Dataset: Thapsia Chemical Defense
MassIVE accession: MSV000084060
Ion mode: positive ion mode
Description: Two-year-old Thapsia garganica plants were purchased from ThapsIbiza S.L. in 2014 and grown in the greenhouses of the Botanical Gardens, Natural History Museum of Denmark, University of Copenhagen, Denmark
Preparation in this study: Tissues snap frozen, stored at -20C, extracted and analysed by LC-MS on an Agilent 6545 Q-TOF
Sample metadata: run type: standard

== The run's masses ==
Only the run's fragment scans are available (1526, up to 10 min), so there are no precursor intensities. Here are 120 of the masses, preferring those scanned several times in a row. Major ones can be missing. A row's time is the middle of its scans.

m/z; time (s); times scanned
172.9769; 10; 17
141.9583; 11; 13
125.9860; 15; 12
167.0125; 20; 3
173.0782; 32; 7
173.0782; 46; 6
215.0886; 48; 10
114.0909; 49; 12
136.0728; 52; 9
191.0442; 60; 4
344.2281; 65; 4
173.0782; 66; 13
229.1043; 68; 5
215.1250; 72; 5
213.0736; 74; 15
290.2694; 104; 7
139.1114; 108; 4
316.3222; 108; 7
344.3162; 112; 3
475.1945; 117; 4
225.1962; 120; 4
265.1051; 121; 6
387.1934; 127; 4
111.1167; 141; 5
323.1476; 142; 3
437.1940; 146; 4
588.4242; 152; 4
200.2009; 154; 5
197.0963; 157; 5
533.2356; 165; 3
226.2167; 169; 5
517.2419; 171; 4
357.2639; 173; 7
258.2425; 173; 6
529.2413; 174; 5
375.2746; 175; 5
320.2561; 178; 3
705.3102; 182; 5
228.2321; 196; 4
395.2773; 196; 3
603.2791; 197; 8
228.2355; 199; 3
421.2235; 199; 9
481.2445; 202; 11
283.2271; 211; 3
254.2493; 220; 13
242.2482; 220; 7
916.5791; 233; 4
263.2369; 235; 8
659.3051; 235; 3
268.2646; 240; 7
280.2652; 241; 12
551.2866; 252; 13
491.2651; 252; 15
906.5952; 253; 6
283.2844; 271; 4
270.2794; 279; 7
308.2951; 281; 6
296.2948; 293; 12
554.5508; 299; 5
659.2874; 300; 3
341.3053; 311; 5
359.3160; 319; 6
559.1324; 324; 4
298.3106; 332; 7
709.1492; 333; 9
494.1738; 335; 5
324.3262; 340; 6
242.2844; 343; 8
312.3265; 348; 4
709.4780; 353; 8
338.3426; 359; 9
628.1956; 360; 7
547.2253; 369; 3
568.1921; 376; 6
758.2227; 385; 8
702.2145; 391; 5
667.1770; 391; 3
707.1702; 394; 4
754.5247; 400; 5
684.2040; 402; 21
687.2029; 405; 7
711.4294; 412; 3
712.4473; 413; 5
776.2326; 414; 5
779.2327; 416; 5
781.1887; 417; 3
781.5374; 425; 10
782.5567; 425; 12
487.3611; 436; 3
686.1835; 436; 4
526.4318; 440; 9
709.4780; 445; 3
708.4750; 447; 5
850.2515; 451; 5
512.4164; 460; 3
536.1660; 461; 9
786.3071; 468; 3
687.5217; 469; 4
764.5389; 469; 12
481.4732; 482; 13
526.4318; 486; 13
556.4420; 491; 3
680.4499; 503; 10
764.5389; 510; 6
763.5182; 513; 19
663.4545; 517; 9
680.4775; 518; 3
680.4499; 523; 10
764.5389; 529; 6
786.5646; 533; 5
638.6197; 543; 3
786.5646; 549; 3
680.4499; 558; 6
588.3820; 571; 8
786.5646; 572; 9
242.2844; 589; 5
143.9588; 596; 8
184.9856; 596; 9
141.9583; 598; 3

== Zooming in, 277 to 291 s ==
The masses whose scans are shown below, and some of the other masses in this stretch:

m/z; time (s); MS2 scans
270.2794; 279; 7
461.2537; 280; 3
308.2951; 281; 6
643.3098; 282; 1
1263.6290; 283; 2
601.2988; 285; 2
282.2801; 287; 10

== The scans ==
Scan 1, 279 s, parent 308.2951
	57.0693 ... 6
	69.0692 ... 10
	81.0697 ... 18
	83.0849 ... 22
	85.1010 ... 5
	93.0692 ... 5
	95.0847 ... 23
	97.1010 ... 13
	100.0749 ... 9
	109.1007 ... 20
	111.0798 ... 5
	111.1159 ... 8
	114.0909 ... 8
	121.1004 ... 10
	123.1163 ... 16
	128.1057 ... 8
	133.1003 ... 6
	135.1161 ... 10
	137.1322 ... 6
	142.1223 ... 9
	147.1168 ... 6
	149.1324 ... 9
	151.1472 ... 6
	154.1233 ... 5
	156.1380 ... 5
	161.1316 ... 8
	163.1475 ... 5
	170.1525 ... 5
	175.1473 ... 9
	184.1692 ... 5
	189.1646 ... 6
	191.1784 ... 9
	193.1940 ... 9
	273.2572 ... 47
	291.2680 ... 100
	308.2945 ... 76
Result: Composition C20H38NO+; not identified further. Confidence 0.99.
Annotated peaks:
308.2945 C20H38NO+ (precursor)
291.2680 C20H35O+ loss of NH3
273.2572 C20H33+ loss of H2O + NH3
193.1940 C14H25+ loss of C6H13NO
191.1784 C14H23+ loss of C6H15NO
184.1692 C11H22NO+ loss of C9H16
170.1525 C10H20NO+ loss of C10H18
163.1475 C12H19+ loss of C8H19NO
161.1316 C12H17+
156.1380 C9H18NO+ loss of C11H20
154.1233 C9H16NO+ loss of C11H22
151.1472 C11H19+ loss of C9H19NO
149.1324 C11H17+ loss of C9H21NO
147.1168 C11H15+
142.1223 C8H16NO+ loss of C12H22
137.1322 C10H17+ loss of C10H21NO
135.1161 C10H15+ loss of C10H23NO
133.1003 C10H13+
128.1057 C7H14NO+ loss of C13H24
123.1163 C9H15+ loss of C11H23NO
121.1004 C9H13+ loss of C11H25NO
114.0909 C6H12NO+ loss of C14H26
111.1159 C8H15+ loss of C12H23NO
111.0798 C7H11O+ loss of C13H27N
109.1007 C8H13+ loss of C12H25NO
100.0749 C5H10NO+
97.1010 C7H13+
95.0847 C7H11+
93.0692 C7H9+
85.1010 C6H13+
83.0849 C6H11+
81.0697 C6H9+
69.0692 C5H9+
57.0693 C4H9+

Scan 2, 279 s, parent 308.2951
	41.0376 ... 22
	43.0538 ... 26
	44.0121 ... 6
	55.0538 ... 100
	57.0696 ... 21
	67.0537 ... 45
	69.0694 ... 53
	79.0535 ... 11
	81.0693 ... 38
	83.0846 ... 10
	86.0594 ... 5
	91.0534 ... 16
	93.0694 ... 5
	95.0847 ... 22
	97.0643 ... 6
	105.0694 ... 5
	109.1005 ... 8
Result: Composition C20H38NO+; not identified further. Confidence 0.98.
Annotated peaks:
109.1005 C8H13+ loss of C12H25NO
105.0694 C8H9+
97.0643 C6H9O+
95.0847 C7H11+
93.0694 C7H9+
91.0534 C7H7+
86.0594 C4H8NO+
83.0846 C6H11+
81.0693 C6H9+
79.0535 C6H7+
69.0694 C5H9+
67.0537 C5H7+
57.0696 C4H9+
55.0538 C4H7+
44.0121 CH2NO+
43.0538 C3H7+
41.0376 C3H5+

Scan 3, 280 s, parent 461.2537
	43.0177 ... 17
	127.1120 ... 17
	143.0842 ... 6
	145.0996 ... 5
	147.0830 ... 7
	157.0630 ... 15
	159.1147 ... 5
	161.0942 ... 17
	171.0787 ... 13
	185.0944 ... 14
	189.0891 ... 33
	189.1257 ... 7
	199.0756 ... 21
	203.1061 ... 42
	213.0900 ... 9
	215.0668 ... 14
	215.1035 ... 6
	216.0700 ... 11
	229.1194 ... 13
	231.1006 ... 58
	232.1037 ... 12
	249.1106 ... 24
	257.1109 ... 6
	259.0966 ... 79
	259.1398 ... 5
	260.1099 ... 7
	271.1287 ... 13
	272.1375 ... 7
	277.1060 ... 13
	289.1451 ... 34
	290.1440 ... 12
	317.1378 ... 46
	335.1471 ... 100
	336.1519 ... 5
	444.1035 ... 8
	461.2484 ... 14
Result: Tentative composition C26H37O7+. Confidence 0.57.
Annotated peaks:
461.2484 C26H37O7+ (precursor)
335.1471 C18H23O6+ loss of C8H14O
317.1378 C18H21O5+ loss of C8H16O2
277.1060 C15H17O5+ loss of C11H20O2
259.0966 C15H15O4+
249.1106 C14H17O4+
231.1006 C14H15O3+
213.0900 C14H13O2+
203.1061 C13H15O2+
199.0756 C13H11O2+
189.1257 C13H17O+
189.0891 C12H13O2+
185.0944 C13H13O+
143.0842 C11H11+
127.1120 C8H15O+
43.0177 C2H3O+

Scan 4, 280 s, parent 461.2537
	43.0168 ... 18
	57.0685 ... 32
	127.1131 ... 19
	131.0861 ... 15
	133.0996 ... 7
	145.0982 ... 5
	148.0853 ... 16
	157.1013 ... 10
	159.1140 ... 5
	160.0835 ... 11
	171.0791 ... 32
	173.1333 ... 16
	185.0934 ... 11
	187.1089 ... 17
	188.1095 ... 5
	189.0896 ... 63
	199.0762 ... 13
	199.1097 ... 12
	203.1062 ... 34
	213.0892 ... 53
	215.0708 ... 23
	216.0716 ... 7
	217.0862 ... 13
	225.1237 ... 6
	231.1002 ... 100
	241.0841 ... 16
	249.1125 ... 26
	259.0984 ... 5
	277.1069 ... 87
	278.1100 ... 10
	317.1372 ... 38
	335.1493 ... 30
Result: Tentative composition C26H37O7+. Confidence 0.82.
Annotated peaks:
335.1493 C18H23O6+ loss of C8H14O
317.1372 C18H21O5+ loss of C8H16O2
277.1069 C15H17O5+ loss of C11H20O2
249.1125 C14H17O4+
241.0841 C15H13O3+
231.1002 C14H15O3+
217.0862 C13H13O3+
215.0708 C13H11O3+
213.0892 C14H13O2+
203.1062 C13H15O2+
199.1097 C14H15O+
199.0762 C13H11O2+
189.0896 C12H13O2+
173.1333 C13H17+
171.0791 C12H11O+
157.1013 C12H13+
131.0861 C10H11+
43.0168 C2H3O+

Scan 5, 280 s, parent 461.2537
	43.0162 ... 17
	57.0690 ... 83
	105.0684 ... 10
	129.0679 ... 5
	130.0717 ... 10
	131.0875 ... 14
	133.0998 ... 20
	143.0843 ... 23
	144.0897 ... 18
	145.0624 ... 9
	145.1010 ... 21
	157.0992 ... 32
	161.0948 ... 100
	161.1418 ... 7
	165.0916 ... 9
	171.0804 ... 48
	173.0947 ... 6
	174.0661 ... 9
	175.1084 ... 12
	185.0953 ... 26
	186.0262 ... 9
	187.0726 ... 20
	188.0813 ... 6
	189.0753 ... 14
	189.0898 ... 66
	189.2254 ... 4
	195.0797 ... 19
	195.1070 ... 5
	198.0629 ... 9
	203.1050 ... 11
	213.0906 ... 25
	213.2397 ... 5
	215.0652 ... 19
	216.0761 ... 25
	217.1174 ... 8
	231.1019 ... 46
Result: Tentative composition C26H37O7+. Confidence 0.57.
Annotated peaks:
231.1019 C14H15O3+
216.0761 C13H12O3+•
213.0906 C14H13O2+
203.1050 C13H15O2+
195.0797 C14H11O+
189.0898 C12H13O2+
189.0753 C8H13O5+
185.0953 C13H13O+
173.0947 C12H13O+
171.0804 C12H11O+
165.0916 C10H13O2+
161.0948 C11H13O+
145.1010 C11H13+
143.0843 C11H11+
133.0998 C10H13+
57.0690 C4H9+

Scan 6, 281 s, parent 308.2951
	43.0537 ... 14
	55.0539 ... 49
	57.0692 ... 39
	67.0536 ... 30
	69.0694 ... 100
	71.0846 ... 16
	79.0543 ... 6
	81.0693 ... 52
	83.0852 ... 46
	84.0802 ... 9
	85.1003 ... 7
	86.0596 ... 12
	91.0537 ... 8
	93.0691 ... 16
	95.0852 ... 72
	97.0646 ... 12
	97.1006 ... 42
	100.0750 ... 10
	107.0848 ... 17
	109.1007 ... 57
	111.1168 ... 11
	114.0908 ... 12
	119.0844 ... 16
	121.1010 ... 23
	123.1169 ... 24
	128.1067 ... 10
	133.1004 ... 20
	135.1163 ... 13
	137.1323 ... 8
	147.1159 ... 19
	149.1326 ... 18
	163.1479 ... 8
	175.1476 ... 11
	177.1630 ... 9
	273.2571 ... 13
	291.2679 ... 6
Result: A weak lead: FA 20:2 amide, C20H37NO, [M+H]+. Confidence 0.59.
Annotated peaks:
291.2679 C20H35O+ loss of NH3
273.2571 C20H33+ loss of H2O + NH3
177.1630 C13H21+ loss of C7H17NO
163.1479 C12H19+ loss of C8H19NO
149.1326 C11H17+ loss of C9H21NO
147.1159 C11H15+
137.1323 C10H17+ loss of C10H21NO
135.1163 C10H15+ loss of C10H23NO
133.1004 C10H13+
128.1067 C7H14NO+ loss of C13H24
123.1169 C9H15+ loss of C11H23NO
121.1010 C9H13+ loss of C11H25NO
119.0844 C9H11+
114.0908 C6H12NO+ loss of C14H26
111.1168 C8H15+ loss of C12H23NO
109.1007 C8H13+ loss of C12H25NO
107.0848 C8H11+
100.0750 C5H10NO+
97.1006 C7H13+
97.0646 C6H9O+
95.0852 C7H11+
93.0691 C7H9+
91.0537 C7H7+
86.0596 C4H8NO+
85.1003 C6H13+
84.0802 C5H10N+
83.0852 C6H11+
81.0693 C6H9+
79.0543 C6H7+
71.0846 C5H11+
69.0694 C5H9+
67.0536 C5H7+
57.0692 C4H9+
55.0539 C4H7+
43.0537 C3H7+

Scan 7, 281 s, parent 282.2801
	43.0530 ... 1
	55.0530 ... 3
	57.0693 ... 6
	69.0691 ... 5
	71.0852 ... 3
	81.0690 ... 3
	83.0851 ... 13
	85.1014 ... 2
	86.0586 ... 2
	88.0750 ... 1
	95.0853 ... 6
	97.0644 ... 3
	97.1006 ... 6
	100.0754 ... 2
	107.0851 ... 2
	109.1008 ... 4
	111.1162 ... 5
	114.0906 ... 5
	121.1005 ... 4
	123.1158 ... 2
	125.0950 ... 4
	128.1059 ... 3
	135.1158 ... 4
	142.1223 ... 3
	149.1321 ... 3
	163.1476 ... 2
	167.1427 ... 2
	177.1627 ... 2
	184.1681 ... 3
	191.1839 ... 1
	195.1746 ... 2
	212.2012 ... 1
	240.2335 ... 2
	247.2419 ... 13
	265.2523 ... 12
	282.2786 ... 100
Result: A weak lead: FA 18:1 amide, C18H35NO, [M+H]+. Confidence 0.58.
Annotated peaks:
282.2786 C18H36NO+ (precursor)
265.2523 C18H33O+ loss of NH3
247.2419 C18H31+ loss of H2O + NH3
212.2012 C13H26NO+ loss of C5H10
195.1746 C13H23O+ loss of C5H13N
184.1681 C11H22NO+ loss of C7H14
167.1427 C11H19O+ loss of C7H17N
149.1321 C11H17+
142.1223 C8H16NO+ loss of C10H20
135.1158 C10H15+
128.1059 C7H14NO+ loss of C11H22
125.0950 C8H13O+ loss of C10H23N
123.1158 C9H15+ loss of C9H21NO
121.1005 C9H13+
114.0906 C6H12NO+ loss of C12H24
111.1162 C8H15+ loss of C10H21NO
109.1008 C8H13+ loss of C10H23NO
107.0851 C8H11+
100.0754 C5H10NO+ loss of C13H26
97.1006 C7H13+ loss of C11H23NO
97.0644 C6H9O+ loss of C12H27N
95.0853 C7H11+ loss of C11H25NO
88.0750 C4H10NO+ loss of C14H26
85.1014 C6H13+ loss of C12H23NO
83.0851 C6H11+ loss of C12H25NO
81.0690 C6H9+
71.0852 C5H11+
69.0691 C5H9+
57.0693 C4H9+
55.0530 C4H7+
43.0530 C3H7+

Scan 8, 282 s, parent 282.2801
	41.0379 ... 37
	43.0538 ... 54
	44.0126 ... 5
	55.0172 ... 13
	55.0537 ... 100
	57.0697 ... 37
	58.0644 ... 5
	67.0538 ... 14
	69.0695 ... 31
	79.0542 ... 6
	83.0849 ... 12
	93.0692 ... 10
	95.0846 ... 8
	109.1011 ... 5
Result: Composition C18H36NO+; not identified further. Confidence 1.00.
Annotated peaks:
109.1011 C8H13+ loss of C10H23NO
95.0846 C7H11+ loss of C11H25NO
93.0692 C7H9+
83.0849 C6H11+ loss of C12H25NO
79.0542 C6H7+
69.0695 C5H9+
67.0538 C5H7+
58.0644 C3H8N+
57.0697 C4H9+
55.0537 C4H7+
55.0172 C3H3O+
44.0126 CH2NO+
43.0538 C3H7+
41.0379 C3H5+

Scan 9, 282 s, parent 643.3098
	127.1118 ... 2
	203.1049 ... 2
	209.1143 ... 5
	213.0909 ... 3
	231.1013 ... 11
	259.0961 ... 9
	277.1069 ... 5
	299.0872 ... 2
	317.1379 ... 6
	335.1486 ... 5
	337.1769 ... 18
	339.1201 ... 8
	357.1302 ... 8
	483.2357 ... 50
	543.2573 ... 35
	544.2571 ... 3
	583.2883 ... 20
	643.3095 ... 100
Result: Tentative composition C33H48NaO11+. Confidence 0.59.
Annotated peaks:
643.3095 C33H48NaO11+ (precursor)
335.1486 C18H23O6+
317.1379 C18H21O5+
299.0872 C15H16NaO5+
277.1069 C15H17O5+
259.0961 C15H15O4+
231.1013 C14H15O3+
213.0909 C14H13O2+
209.1143 C10H18NaO3+
127.1118 C8H15O+

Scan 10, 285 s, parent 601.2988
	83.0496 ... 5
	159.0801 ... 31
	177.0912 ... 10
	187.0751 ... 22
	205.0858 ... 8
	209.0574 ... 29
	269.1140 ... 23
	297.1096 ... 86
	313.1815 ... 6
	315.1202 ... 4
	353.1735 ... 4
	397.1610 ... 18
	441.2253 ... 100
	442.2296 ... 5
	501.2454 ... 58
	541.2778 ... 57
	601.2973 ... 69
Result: [M+Na]+ of C31H46O10; a weak lead is CC=C(C)C(=O)OC1C(C)=C2C(C1OC(=O)CCCCCCC)C(C)(OC(C)=O)CC(C)C1(O)C2OC(=O)C1(C)O or something close to it. Confidence 0.50. Likely class: Carboxylic acids and derivatives.
Candidates for C31H46O10 [M+Na]+, with the chance of each:
CC=C(C)C(=O)OC1C(C)=C2C(C1OC(=O)CCCCCCC)C(C)(OC(C)=O)CC(C)C1(O)C2OC(=O)C1(C)O: 0.07
CC=C(C)C(=O)OC1C(C)=C2C(C1OC(=O)CCCCCCC)C(C)(OC(C)=O)CC(O)C1(O)C2OC(=O)C1(C)C: 0.05
not listed: 0.88
Annotated peaks:
601.2973 C31H46NaO10+ (precursor)
397.1610 C21H26NaO6+
269.1140 C15H18NaO3+
209.0574 C12H10NaO2+
205.0858 C12H13O3+
187.0751 C12H11O2+
177.0912 C11H13O2+
159.0801 C11H11O+
83.0496 C5H7O+

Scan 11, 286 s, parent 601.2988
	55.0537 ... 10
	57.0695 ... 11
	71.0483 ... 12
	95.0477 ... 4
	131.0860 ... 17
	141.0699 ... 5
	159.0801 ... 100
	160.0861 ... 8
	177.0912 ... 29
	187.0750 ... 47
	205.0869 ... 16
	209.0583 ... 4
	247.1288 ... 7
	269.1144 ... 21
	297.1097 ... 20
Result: Ion C31H46NaO10+, likely [M+Na]+ of C31H46O10; structure open. This scan alone may not settle the call. Confidence 0.92.
Candidates for C31H46O10 [M+Na]+, with the chance of each:
CC=C(C)C(=O)OC1C(C)=C2C(C1OC(=O)CCCCCCC)C(C)(OC(C)=O)CC(C)C1(O)C2OC(=O)C1(C)O: 0.06
CC=C(C)C(=O)OC1C(C)=C2C(C1OC(=O)CCCCCCC)C(C)(OC(C)=O)CC(O)C1(O)C2OC(=O)C1(C)C: 0.05
not listed: 0.89
Annotated peaks:
269.1144 C15H18NaO3+
247.1288 C13H20NaO3+
209.0583 C14H9O2+
205.0869 C12H13O3+
187.0750 C12H11O2+
177.0912 C11H13O2+
159.0801 C11H11O+
141.0699 C11H9+
131.0860 C10H11+
95.0477 C6H7O+
71.0483 C4H7O+
57.0695 C4H9+
55.0537 C4H7+

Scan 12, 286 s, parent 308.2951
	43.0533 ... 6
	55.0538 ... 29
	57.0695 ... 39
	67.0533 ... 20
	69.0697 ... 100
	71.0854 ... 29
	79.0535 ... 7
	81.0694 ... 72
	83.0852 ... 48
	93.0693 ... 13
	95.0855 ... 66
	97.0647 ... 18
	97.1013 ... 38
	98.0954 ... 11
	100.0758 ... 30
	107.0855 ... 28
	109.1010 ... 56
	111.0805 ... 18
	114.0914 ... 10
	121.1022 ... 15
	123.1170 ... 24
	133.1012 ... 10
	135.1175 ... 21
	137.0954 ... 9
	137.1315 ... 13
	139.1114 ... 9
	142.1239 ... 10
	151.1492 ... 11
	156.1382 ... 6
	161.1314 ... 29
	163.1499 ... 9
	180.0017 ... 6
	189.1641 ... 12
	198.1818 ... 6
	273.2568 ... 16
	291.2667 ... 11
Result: A weak lead: FA 20:2 amide, C20H37NO, [M+H]+. Confidence 0.57.
Annotated peaks:
291.2667 C20H35O+ loss of NH3
273.2568 C20H33+ loss of H2O + NH3
161.1314 C12H17+
156.1382 C9H18NO+ loss of C11H20
139.1114 C9H15O+ loss of C11H23N
137.1315 C10H17+ loss of C10H21NO
137.0954 C9H13O+ loss of C11H25N
135.1175 C10H15+ loss of C10H23NO
133.1012 C10H13+
123.1170 C9H15+ loss of C11H23NO
114.0914 C6H12NO+ loss of C14H26
111.0805 C7H11O+ loss of C13H27N
109.1010 C8H13+ loss of C12H25NO
107.0855 C8H11+
100.0758 C5H10NO+
98.0954 C6H12N+
97.1013 C7H13+
97.0647 C6H9O+
95.0855 C7H11+
93.0693 C7H9+
83.0852 C6H11+
81.0694 C6H9+
79.0535 C6H7+
71.0854 C5H11+
69.0697 C5H9+
67.0533 C5H7+
57.0695 C4H9+
55.0538 C4H7+
43.0533 C3H7+

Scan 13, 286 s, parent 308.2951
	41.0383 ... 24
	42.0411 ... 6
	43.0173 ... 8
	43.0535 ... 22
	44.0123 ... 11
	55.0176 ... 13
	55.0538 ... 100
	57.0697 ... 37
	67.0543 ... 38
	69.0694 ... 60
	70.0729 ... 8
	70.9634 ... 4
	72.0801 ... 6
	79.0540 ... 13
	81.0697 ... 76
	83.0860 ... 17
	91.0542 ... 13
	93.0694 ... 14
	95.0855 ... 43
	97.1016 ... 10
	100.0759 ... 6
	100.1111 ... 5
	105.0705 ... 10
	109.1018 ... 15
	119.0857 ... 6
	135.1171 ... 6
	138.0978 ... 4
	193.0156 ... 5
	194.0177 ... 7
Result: Ion C20H38NO+, likely [M+H]+ of C20H37NO; structure open. Confidence 0.84.
Annotated peaks:
135.1171 C10H15+ loss of C10H23NO
119.0857 C9H11+
109.1018 C8H13+ loss of C12H25NO
105.0705 C8H9+
100.1111 C6H14N+
100.0759 C5H10NO+
97.1016 C7H13+
95.0855 C7H11+
93.0694 C7H9+
91.0542 C7H7+
83.0860 C6H11+
81.0697 C6H9+
79.0540 C6H7+
72.0801 C4H10N+
69.0694 C5H9+
67.0543 C5H7+
57.0697 C4H9+
55.0538 C4H7+
55.0176 C3H3O+
44.0123 CH2NO+
43.0535 C3H7+
43.0173 C2H3O+
41.0383 C3H5+

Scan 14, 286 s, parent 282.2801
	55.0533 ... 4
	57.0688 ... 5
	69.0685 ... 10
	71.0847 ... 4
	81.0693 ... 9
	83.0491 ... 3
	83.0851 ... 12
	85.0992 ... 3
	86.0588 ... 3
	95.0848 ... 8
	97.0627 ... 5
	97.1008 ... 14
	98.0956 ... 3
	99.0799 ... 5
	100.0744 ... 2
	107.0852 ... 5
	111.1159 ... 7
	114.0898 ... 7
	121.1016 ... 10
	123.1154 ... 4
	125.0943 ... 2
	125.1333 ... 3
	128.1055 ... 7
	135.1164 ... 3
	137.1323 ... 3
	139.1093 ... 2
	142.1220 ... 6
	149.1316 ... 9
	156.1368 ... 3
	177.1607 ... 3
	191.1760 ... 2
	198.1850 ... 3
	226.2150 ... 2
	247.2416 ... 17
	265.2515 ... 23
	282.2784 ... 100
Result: FA 18:1 amide, C18H35NO, [M+H]+ (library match). Double-bond position and branching are not determined. (fatty acid amide).
Annotated peaks:
282.2784 C18H36NO+ (precursor)
265.2515 C18H33O+ loss of NH3
247.2416 C18H31+ loss of H2O + NH3
156.1368 C9H18NO+ loss of C9H18
149.1316 C11H17+
142.1220 C8H16NO+ loss of C10H20
137.1323 C10H17+ loss of C8H19NO
135.1164 C10H15+
128.1055 C7H14NO+ loss of C11H22
125.1333 C9H17+ loss of C9H19NO
123.1154 C9H15+ loss of C9H21NO
121.1016 C9H13+
111.1159 C8H15+ loss of C10H21NO
107.0852 C8H11+
100.0744 C5H10NO+ loss of C13H26
97.1008 C7H13+ loss of C11H23NO
95.0848 C7H11+ loss of C11H25NO
86.0588 C4H8NO+ loss of C14H28
83.0851 C6H11+ loss of C12H25NO
81.0693 C6H9+
71.0847 C5H11+
69.0685 C5H9+
57.0688 C4H9+
55.0533 C4H7+

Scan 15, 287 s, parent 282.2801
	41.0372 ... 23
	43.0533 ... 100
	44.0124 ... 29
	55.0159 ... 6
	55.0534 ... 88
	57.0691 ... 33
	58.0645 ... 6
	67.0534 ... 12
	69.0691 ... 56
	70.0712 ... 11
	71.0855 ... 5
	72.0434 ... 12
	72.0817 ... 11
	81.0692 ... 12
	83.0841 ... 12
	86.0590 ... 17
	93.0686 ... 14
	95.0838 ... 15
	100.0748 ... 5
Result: Ion C18H36NO+, likely [M+H]+ of C18H35NO; structure open. Confidence 0.95.
Annotated peaks:
100.0748 C5H10NO+ loss of C13H26
93.0686 C7H9+
86.0590 C4H8NO+ loss of C14H28
81.0692 C6H9+
72.0817 C4H10N+
72.0434 C3H6NO+
71.0855 C5H11+
69.0691 C5H9+
67.0534 C5H7+
58.0645 C3H8N+
57.0691 C4H9+
55.0534 C4H7+
44.0124 CH2NO+
43.0533 C3H7+

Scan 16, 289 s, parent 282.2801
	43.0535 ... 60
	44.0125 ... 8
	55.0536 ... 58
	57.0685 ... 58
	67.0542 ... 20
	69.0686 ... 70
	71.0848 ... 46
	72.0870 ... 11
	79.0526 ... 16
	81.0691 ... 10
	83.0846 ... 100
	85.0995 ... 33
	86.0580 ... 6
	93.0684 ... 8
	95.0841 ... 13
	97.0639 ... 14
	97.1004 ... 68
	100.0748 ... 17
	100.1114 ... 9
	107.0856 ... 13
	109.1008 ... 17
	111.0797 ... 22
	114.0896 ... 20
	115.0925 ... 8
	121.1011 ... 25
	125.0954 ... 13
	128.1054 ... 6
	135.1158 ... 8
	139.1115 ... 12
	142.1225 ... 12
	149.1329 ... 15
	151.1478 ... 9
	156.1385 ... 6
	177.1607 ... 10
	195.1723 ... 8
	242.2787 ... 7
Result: Ion C18H36NO+, likely [M+H]+ of C18H35NO; structure open. Confidence 0.84. Likely class: Fatty Acyls.
Annotated peaks:
156.1385 C9H18NO+ loss of C9H18
151.1478 C11H19+ loss of C7H17NO
149.1329 C11H17+
142.1225 C8H16NO+ loss of C10H20
139.1115 C9H15O+ loss of C9H21N
135.1158 C10H15+
128.1054 C7H14NO+ loss of C11H22
125.0954 C8H13O+ loss of C10H23N
121.1011 C9H13+
111.0797 C7H11O+ loss of C11H25N
109.1008 C8H13+ loss of C10H23NO
107.0856 C8H11+
100.1114 C6H14N+ loss of C12H22O
100.0748 C5H10NO+ loss of C13H26
97.1004 C7H13+ loss of C11H23NO
97.0639 C6H9O+ loss of C12H27N
95.0841 C7H11+ loss of C11H25NO
93.0684 C7H9+
83.0846 C6H11+ loss of C12H25NO
81.0691 C6H9+
71.0848 C5H11+
69.0686 C5H9+
67.0542 C5H7+
55.0536 C4H7+
44.0125 CH2NO+
43.0535 C3H7+

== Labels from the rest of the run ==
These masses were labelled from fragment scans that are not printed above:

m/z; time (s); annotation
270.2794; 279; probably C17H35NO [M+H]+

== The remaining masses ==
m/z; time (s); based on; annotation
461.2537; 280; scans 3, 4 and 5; tentatively C26H37O7+
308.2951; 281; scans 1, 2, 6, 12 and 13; tentatively FA 20:2 amide, C20H37NO [M+H]+
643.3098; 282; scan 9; tentatively C33H48NaO11+
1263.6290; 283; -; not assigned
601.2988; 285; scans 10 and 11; tentatively CC=C(C)C(=O)OC1C(C)=C2C(C1OC(=O)CCCCCCC)C(C)(OC(C)=O)CC(C)C1(O)C2OC(=O)C1(C)O or an isomer, C31H46O10 [M+Na]+
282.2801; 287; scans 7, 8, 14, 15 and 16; putatively FA 18:1 amide, C18H35NO [M+H]+, usually a lab contaminant